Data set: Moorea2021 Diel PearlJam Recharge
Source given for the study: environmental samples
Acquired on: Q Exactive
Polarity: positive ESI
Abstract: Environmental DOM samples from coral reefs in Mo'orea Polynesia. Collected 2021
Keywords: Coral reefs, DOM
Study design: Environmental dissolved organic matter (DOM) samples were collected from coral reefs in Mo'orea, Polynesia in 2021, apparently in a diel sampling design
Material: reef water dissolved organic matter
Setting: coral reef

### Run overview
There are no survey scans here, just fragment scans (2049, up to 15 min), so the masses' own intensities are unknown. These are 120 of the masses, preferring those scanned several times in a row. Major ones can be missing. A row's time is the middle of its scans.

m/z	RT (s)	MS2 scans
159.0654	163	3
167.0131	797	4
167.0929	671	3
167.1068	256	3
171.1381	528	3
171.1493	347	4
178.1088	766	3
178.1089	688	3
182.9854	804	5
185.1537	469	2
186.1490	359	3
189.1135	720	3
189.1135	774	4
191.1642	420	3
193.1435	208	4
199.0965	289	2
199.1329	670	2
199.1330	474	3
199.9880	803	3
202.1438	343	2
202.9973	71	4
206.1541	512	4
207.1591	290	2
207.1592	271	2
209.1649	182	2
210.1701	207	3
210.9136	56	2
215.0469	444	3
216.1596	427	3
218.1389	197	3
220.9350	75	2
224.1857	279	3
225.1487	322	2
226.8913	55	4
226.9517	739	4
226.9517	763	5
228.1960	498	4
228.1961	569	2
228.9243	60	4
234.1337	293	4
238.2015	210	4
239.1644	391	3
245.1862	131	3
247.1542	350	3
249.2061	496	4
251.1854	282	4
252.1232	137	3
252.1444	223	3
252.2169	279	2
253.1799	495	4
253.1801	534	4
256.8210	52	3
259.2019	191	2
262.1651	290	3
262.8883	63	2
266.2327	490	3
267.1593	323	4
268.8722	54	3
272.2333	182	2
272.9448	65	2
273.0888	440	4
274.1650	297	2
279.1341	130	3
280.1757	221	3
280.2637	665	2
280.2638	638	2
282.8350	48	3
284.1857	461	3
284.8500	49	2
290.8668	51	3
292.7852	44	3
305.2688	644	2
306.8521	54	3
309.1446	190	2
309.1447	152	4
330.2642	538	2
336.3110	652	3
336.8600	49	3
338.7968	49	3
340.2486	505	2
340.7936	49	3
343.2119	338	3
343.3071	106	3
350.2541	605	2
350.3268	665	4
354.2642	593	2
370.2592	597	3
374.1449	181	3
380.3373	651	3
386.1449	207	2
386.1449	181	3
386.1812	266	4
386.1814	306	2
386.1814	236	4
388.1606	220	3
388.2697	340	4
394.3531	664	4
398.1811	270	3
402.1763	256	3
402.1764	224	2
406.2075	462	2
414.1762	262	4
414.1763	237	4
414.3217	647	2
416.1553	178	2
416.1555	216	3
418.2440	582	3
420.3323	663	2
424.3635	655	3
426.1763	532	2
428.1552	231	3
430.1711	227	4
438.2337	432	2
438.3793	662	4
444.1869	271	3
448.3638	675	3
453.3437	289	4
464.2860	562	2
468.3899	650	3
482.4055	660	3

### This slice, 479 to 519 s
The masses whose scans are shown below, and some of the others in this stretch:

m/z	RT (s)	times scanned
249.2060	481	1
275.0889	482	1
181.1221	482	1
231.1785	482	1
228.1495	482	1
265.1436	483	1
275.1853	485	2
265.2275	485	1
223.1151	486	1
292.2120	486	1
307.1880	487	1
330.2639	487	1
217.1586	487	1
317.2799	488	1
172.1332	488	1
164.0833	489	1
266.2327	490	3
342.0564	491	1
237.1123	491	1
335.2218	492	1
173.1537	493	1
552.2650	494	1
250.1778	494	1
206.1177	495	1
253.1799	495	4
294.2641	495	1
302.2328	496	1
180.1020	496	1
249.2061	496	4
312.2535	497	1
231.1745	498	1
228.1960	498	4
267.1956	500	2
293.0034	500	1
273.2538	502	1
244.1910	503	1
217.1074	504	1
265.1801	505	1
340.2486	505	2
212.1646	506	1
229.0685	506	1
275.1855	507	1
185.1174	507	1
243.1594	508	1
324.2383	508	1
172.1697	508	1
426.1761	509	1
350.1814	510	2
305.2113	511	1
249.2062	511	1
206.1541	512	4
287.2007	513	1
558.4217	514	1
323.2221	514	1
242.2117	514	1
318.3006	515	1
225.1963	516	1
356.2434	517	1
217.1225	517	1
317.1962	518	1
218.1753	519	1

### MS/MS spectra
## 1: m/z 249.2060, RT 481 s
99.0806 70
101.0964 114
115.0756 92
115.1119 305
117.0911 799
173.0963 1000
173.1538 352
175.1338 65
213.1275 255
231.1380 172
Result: Likely formula C13H28O4 ([M+H]+, ion C13H29O4+).
Fragment ions: m/z 99.0806 C6H11O+; m/z 101.0964 C6H13O+ (loss of C7H16O3); m/z 115.0756 C6H11O2+; m/z 115.1119 C7H15O+ (loss of C6H14O3); m/z 117.0911 C6H13O2+ (loss of C7H16O2); m/z 173.1538 C10H21O2+ (loss of C3H8O2); m/z 175.1338 C9H19O3+ (loss of C4H10O)

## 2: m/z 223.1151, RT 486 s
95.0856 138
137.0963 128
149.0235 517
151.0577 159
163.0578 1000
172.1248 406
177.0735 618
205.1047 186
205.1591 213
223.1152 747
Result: The ion is C13H19OS+. A better scan would help confirm this.
Fragment ions: m/z 95.0856 C7H11+ (loss of C6H8OS); m/z 137.0963 C9H13O+ (loss of C4H6S); m/z 151.0577 C9H11S+ (loss of C4H8O); m/z 163.0578 C10H11S+ (loss of C3H8O); m/z 172.1248 C13H16+•; m/z 177.0735 C11H13S+ (loss of C2H6O); m/z 205.1047 C13H17S+ (loss of H2O); m/z 223.1152 C13H19OS+ precursor

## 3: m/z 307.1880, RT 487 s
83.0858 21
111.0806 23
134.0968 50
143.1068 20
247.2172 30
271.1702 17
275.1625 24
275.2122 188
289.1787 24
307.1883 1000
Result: Best ion formula, uncertain: C16H28NaO4+. A better scan would help confirm this.

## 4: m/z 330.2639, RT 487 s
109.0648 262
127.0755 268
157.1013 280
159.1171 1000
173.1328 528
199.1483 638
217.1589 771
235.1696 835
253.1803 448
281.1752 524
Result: Likely formula C18H32O4 ([M+NH4]+, ion C18H36NO4+).
Fragment ions: m/z 109.0648 C7H9O+; m/z 127.0755 C7H11O2+; m/z 157.1013 C12H13+; m/z 159.1171 C12H15+; m/z 173.1328 C13H17+; m/z 199.1483 C15H19+; m/z 217.1589 C15H21O+; m/z 235.1696 C15H23O2+; m/z 253.1803 C15H25O3+

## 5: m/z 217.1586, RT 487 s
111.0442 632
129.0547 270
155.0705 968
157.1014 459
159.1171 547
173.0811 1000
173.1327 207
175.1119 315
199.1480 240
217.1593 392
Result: The ion is C15H21O+.

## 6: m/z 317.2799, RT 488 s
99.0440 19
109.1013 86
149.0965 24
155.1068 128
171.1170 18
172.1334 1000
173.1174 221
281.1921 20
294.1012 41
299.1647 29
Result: Best ion formula, uncertain: C17H37N2O3+. Another ion of the same compound would help confirm this.
Fragment ions: m/z 109.1013 C8H13+; m/z 155.1068 C9H15O2+; m/z 172.1334 C9H18NO2+ (loss of C8H19NO); m/z 173.1174 C9H17O3+ (loss of C8H20N2)

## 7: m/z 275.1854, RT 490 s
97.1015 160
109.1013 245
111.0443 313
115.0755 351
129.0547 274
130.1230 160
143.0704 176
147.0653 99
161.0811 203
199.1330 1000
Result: Likely formula C14H26O5 ([M+H]+, ion C14H27O5+).
Ranked candidates for C14H26O5 [M+H]+: Cyclohexano-15-crown-5, C1CCC2OCCOCCOCCOCCOC2C1: 0.20; 6-(1-hexoxyethoxy)-6-oxohexanoic acid, CCCCCCOC(C)OC(=O)CCCCC(=O)O: 0.04; other: 0.76
Fragment ions: m/z 97.1015 C7H13+ (loss of C7H14O5); m/z 109.1013 C8H13+ (loss of C6H14O5); m/z 111.0443 C6H7O2+; m/z 115.0755 C6H11O2+ (loss of C8H16O3); m/z 129.0547 C6H9O3+ (loss of C8H18O2); m/z 143.0704 C7H11O3+ (loss of C7H16O2); m/z 147.0653 C6H11O4+ (loss of C8H16O); m/z 161.0811 C7H13O4+ (loss of C7H14O); m/z 199.1330 C11H19O3+ (loss of C3H8O2)

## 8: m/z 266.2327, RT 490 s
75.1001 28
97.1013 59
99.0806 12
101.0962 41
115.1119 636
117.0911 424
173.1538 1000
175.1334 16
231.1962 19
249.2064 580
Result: [M+NH4]+ of C13H28O4, probably Tri(propylene glycol) butyl ether, CCCCOCC(C)OCC(C)OCC(C)O.
Ranked candidates for C13H28O4 [M+NH4]+: Tri(propylene glycol) butyl ether, CCCCOCC(C)OCC(C)OCC(C)O: 0.71; 3-[3-(3-butoxypropoxy)propoxy]propan-1-ol, CCCCOCCCOCCCOCCCO: 0.08; other: 0.21
Fragment ions: m/z 97.1013 C7H13+; m/z 101.0962 C6H13O+; m/z 115.1119 C7H15O+; m/z 117.0911 C6H13O2+; m/z 173.1538 C10H21O2+; m/z 249.2064 C13H29O4+ (loss of NH3)

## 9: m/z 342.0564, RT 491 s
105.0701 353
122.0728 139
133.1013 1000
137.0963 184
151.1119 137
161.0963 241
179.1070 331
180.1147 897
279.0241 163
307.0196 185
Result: Neutral losses: H2O + NH3 to 307.0196. Small ions: 137.0963 C9H13O+, 133.1013 C10H13+, 105.0701 C8H9+. Candidate ion formulas, none certain: C15H17ClNO4S+ 0.36.

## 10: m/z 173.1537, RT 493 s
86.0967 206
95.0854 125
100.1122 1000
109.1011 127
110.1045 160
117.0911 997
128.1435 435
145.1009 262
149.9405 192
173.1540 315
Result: Neutral losses: C4H8 to 117.0911. Small ions: 128.1435 C8H18N+, 117.0911 C6H13O2+, 100.1122 C6H14N+.

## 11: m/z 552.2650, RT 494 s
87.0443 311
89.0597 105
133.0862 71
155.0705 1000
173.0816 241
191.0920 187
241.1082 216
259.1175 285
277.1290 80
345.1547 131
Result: [M+NH4]+ of C24H38O13, probably CC(O)CC(=O)OC(C)CC(=O)OC(C)CC(=O)OC(C)CC(=O)OC(C)CC(=O)OC(C)CC(=O)O. Class: Carboxylic acids and derivatives.
Ranked candidates for C24H38O13 [M+NH4]+: CC(O)CC(=O)OC(C)CC(=O)OC(C)CC(=O)OC(C)CC(=O)OC(C)CC(=O)OC(C)CC(=O)O: 0.75; other: 0.25
Fragment ions: m/z 87.0443 C4H7O2+; m/z 89.0597 C4H9O2+; m/z 133.0862 C6H13O3+; m/z 155.0705 C8H11O3+; m/z 173.0816 C8H13O4+; m/z 191.0920 C8H15O5+; m/z 241.1082 C12H17O5+; m/z 259.1175 C12H19O6+; m/z 277.1290 C12H21O7+; m/z 345.1547 C16H25O8+

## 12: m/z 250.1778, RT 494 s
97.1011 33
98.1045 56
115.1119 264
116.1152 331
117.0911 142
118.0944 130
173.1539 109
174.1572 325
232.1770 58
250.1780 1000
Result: The ion is C13H25NNaO2+. Another ion of the same compound would help confirm this.

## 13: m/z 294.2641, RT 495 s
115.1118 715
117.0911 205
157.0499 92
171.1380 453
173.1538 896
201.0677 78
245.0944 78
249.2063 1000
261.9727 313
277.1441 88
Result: Likely formula C15H32O4 ([M+NH4]+, ion C15H36NO4+).
Ranked candidates for C15H32O4 [M+NH4]+: 1-[2-[2-(2-ethoxypropoxy)propoxy]propoxy]butane, CCCCOCC(C)OCC(C)OCC(C)OCC: 0.11; other: 0.89
Fragment ions: m/z 115.1118 C7H15O+; m/z 117.0911 C6H13O2+; m/z 249.2063 C13H29O4+ (loss of C2H7N)

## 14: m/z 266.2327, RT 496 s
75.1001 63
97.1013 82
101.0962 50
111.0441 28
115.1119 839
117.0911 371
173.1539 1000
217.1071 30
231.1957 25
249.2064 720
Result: [M+NH4]+ of C13H28O4, probably Tri(propylene glycol) butyl ether, CCCCOCC(C)OCC(C)OCC(C)O.
Ranked candidates for C13H28O4 [M+NH4]+: Tri(propylene glycol) butyl ether, CCCCOCC(C)OCC(C)OCC(C)O: 0.71; 3-[3-(3-butoxypropoxy)propoxy]propan-1-ol, CCCCOCCCOCCCOCCCO: 0.08; other: 0.21
Fragment ions: m/z 97.1013 C7H13+; m/z 101.0962 C6H13O+; m/z 115.1119 C7H15O+; m/z 117.0911 C6H13O2+; m/z 173.1539 C10H21O2+; m/z 249.2064 C13H29O4+ (loss of NH3)

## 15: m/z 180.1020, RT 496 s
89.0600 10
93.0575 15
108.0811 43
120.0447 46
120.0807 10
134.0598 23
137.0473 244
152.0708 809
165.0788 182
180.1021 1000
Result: [M+H]+ of C10H13NO2; best candidate, uncertain: ethyl 4-(methylamino)benzoate, CCOC(=O)c1ccc(NC)cc1. Class: Benzene and substituted derivatives.
Ranked candidates for C10H13NO2 [M+H]+: ethyl 4-(methylamino)benzoate, CCOC(=O)c1ccc(NC)cc1: 0.54; other: 0.46
Fragment ions: m/z 108.0811 C7H10N+ (loss of C3H4O2); m/z 120.0447 C7H6NO+ (loss of C3H8O); m/z 137.0473 C7H7NO2+•; m/z 152.0708 C8H10NO2+ (loss of C2H4); m/z 165.0788 C9H11NO2+•; m/z 180.1021 C10H14NO2+ precursor

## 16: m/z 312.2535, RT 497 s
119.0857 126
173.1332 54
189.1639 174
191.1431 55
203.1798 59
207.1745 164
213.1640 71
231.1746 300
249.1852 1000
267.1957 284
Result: Likely formula C18H30O3 ([M+NH4]+, ion C18H34NO3+).
Fragment ions: m/z 119.0857 C9H11+; m/z 203.1798 C15H23+; m/z 207.1745 C14H23O+ (loss of C4H11NO2); m/z 213.1640 C16H21+; m/z 231.1746 C16H23O+; m/z 249.1852 C16H25O2+; m/z 267.1957 C16H27O3+ (loss of C2H7N)

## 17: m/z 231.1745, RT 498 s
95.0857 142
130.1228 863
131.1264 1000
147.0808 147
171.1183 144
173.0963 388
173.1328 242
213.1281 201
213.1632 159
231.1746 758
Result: The ion is C16H23O+.

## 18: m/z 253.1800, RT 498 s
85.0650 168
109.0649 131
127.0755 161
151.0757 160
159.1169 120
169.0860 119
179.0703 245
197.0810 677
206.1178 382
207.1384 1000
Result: Likely formula C15H24O3 ([M+H]+, ion C15H25O3+).
Fragment ions: m/z 85.0650 C5H9O+ (loss of C10H16O2); m/z 109.0649 C7H9O+ (loss of C8H16O2); m/z 127.0755 C7H11O2+ (loss of C8H14O); m/z 151.0757 C9H11O2+ (loss of C6H14O); m/z 159.1169 C12H15+; m/z 169.0860 C9H13O3+ (loss of C6H12); m/z 207.1384 C13H19O2+ (loss of C2H6O)

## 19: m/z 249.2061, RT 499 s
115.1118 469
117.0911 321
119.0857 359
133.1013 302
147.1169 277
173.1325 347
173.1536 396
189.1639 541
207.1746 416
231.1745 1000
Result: Best ion formula, uncertain: C13H29O4+. A better scan would help confirm this.

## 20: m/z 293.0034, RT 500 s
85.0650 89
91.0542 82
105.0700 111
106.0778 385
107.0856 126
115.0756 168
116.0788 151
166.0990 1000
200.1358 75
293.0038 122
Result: Small ions: 91.0542 C7H7+, 85.0650 C5H9O+.

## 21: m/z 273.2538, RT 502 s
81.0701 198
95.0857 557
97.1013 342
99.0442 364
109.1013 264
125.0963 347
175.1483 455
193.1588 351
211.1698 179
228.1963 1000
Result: Neutral losses: C2H7N to 228.1963. Small ions: 109.1013 C8H13+, 97.1013 C7H13+, 95.0857 C7H11+, 81.0701 C6H9+. Candidate ion formulas, none certain: C15H33N2O2+ 0.26.

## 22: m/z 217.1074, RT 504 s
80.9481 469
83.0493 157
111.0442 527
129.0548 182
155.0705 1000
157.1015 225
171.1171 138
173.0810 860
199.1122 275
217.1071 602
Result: Likely formula C10H16O5 ([M+H]+, ion C10H17O5+).
Ranked candidates: Lactone G (AA-DEG), O=C1CCCCC(=O)OCCOCCO1 as [M+H]+: 0.29; bis(2-hydroxyethyl) hexanedioate, O=C(CCCCC(=O)OCCO)OCCO as [M+H-H2O]+: 0.05; other: 0.66
Fragment ions: m/z 83.0493 C5H7O+ (loss of C5H10O4); m/z 111.0442 C6H7O2+ (loss of C4H10O3); m/z 129.0548 C6H9O3+ (loss of C4H8O2); m/z 155.0705 C8H11O3+ (loss of C2H6O2); m/z 173.0810 C8H13O4+ (loss of C2H4O); m/z 217.1071 C10H17O5+ precursor

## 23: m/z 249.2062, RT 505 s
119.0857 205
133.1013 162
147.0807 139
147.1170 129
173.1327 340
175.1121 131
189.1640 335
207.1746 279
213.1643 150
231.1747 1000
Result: Best ion formula, uncertain: C13H29O4+. A better scan would help confirm this. Some main peaks are unassigned, so the spectrum may be mixed.

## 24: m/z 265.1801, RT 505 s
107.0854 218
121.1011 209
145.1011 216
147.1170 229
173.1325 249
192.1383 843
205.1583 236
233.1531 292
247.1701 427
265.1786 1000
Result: The ion is C16H25O3+.
Fragment ions: m/z 107.0854 C8H11+ (loss of C8H14O3); m/z 121.1011 C9H13+ (loss of C7H12O3); m/z 145.1011 C11H13+ (loss of C5H12O3); m/z 147.1170 C11H15+ (loss of C5H10O3); m/z 173.1325 C13H17+ (loss of C3H8O3); m/z 205.1583 C14H21O+ (loss of C2H4O2); m/z 233.1531 C15H21O2+ (loss of CH4O); m/z 247.1701 C16H23O2+ (loss of H2O); m/z 265.1786 C16H25O3+ precursor

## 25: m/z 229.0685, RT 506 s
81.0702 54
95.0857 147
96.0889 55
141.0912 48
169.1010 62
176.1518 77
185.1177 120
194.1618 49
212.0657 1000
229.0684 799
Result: Best ion formula, uncertain: C14H13OS+.
Fragment ions: m/z 81.0702 C6H9+ (loss of C8H4OS); m/z 169.1010 C13H13+ (loss of COS); m/z 212.0657 C14H12S+•; m/z 229.0684 C14H13OS+ precursor

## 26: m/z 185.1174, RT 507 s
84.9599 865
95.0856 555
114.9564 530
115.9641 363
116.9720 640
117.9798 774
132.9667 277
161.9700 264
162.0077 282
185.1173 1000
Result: Best ion formula, uncertain: C10H17O3+. A better scan would help confirm this. Some main peaks are unassigned, so the spectrum may be mixed.

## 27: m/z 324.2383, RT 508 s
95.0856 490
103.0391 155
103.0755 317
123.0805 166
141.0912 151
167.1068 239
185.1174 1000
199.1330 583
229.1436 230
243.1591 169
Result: Likely formula C15H30O6 ([M+NH4]+, ion C15H34NO6+).
Fragment ions: m/z 95.0856 C7H11+; m/z 103.0391 C4H7O3+; m/z 103.0755 C5H11O2+; m/z 123.0805 C8H11O+; m/z 141.0912 C8H13O2+; m/z 167.1068 C10H15O2+; m/z 229.1436 C12H21O4+; m/z 243.1591 C13H23O4+

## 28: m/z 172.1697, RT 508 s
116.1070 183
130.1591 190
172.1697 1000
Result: Likely formula C10H21NO ([M+H]+, ion C10H22NO+). Class: Carboxylic acids and derivatives.
Ranked candidates for C10H21NO [M+H]+: N,N-Dibutylacetamide, CCCCN(CCCC)C(C)=O: 0.39; other: 0.61
Fragment ions: m/z 116.1070 C6H14NO+ (loss of C4H8); m/z 130.1591 C8H20N+ (loss of C2H2O); m/z 172.1697 C10H22NO+ precursor

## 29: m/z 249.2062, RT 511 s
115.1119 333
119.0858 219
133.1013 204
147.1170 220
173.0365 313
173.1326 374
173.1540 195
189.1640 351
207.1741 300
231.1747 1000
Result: Best ion formula, uncertain: C13H29O4+. A better scan would help confirm this.

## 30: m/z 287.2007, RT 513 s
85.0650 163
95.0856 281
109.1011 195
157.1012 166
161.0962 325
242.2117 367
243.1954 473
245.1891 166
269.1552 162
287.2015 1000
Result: The ion is C19H27O2+.
Fragment ions: m/z 85.0650 C5H9O+; m/z 95.0856 C7H11+ (loss of C12H16O2); m/z 109.1011 C8H13+ (loss of C11H14O2); m/z 157.1012 C12H13+ (loss of C7H14O2); m/z 161.0962 C11H13O+ (loss of C8H14O); m/z 287.2015 C19H27O2+ precursor

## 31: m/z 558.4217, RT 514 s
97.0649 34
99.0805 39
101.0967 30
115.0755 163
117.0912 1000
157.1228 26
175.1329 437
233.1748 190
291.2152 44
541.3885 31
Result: [M+NH4]+ of C27H56O10; best candidate, uncertain: PPG (9), CC(O)COC(C)COC(C)COC(C)COC(C)COC(C)COC(C)COC(C)COC(C)CO. Class: Organooxygen compounds.
Ranked candidates for C27H56O10 [M+NH4]+: PPG (9), CC(O)COC(C)COC(C)COC(C)COC(C)COC(C)COC(C)COC(C)COC(C)CO: 0.67; other: 0.33
Fragment ions: m/z 115.0755 C6H11O2+; m/z 117.0912 C6H13O2+; m/z 175.1329 C9H19O3+; m/z 233.1748 C12H25O4+

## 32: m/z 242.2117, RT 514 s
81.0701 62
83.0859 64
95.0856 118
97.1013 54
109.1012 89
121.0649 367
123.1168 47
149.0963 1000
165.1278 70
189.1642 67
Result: The ion is C14H28NO2+. Some main peaks are unassigned, so the spectrum may be mixed.

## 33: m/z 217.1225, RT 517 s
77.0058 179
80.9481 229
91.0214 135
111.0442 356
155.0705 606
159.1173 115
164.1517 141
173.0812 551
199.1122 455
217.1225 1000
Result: The ion is C14H17O2+.

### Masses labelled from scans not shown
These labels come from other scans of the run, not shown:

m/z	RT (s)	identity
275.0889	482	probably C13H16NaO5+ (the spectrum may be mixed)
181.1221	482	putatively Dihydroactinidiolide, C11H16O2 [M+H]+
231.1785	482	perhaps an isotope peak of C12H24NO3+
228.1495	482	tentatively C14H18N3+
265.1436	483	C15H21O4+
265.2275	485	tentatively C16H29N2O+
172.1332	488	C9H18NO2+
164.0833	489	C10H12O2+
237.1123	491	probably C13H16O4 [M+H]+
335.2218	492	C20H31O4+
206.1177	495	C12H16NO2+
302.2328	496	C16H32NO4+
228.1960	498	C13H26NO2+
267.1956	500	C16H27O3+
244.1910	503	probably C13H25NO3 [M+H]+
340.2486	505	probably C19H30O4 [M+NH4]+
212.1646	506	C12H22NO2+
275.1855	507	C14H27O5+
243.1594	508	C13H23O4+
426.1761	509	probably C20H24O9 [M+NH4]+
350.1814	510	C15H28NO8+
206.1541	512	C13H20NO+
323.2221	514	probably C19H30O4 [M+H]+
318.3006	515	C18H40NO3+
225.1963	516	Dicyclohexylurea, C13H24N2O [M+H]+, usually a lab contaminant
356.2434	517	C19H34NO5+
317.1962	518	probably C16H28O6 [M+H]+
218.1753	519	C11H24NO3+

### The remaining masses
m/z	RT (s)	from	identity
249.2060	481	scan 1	probably C13H28O4 [M+H]+
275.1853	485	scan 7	probably C14H26O5 [M+H]+
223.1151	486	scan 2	probably C13H19OS+
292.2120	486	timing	probably [M+NH4]+ of the molecule that gives 275.1853 (C14H26O5)
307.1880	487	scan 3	tentatively C16H28NaO4+
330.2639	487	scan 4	probably C18H32O4 [M+NH4]+
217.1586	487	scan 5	probably C15H21O+
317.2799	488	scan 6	tentatively C17H37N2O3+
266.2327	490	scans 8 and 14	likely Tri(propylene glycol) butyl ether, C13H28O4 [M+NH4]+, usually a lab contaminant
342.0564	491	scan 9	not assigned
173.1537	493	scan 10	not assigned
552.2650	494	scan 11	likely CC(O)CC(=O)OC(C)CC(=O)OC(C)CC(=O)OC(C)CC(=O)OC(C)CC(=O)OC(C)CC(=O)O, C24H38O13 [M+NH4]+, usually a lab contaminant
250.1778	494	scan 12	probably C13H25NNaO2+
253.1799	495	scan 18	probably C15H24O3 [M+H]+
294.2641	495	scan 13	probably C15H32O4 [M+NH4]+
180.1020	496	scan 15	tentatively ethyl 4-(methylamino)benzoate, C10H13NO2 [M+H]+
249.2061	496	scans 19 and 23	tentatively C13H29O4+
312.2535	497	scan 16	probably C18H30O3 [M+NH4]+
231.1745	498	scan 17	probably C16H23O+
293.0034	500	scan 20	not assigned
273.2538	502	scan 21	not assigned
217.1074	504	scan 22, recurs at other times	probably C10H16O5 [M+H]+ (perhaps background, or a peak's tail)
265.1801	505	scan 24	C16H25O3+
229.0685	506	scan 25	tentatively C14H13OS+
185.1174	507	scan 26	tentatively C10H17O3+ (the spectrum may be mixed)
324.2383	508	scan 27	probably C15H30O6 [M+NH4]+
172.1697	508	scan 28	probably C10H21NO [M+H]+
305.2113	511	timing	probably [M+H-H2O]+ of the molecule that gives 323.2221 (C19H30O4)
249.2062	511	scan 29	tentatively C13H29O4+
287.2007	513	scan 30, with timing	probably [M+H-2H2O]+ of the molecule that gives 323.2221 (C19H30O4)
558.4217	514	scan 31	tentatively PPG (9), C27H56O10 [M+NH4]+, usually a lab contaminant
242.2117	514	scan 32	probably C14H28NO2+ (the spectrum may be mixed)
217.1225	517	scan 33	probably C14H17O2+

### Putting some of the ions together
- At 485 s, 2 masses probably come from one molecule, C14H26O5: 275.1853 [M+H]+ and 292.2120 [M+NH4]+.
- At 514 s, 3 masses probably come from one molecule, C19H30O4: 323.2221 [M+H]+, 305.2113 [M+H-H2O]+ and 287.2007 [M+H-2H2O]+.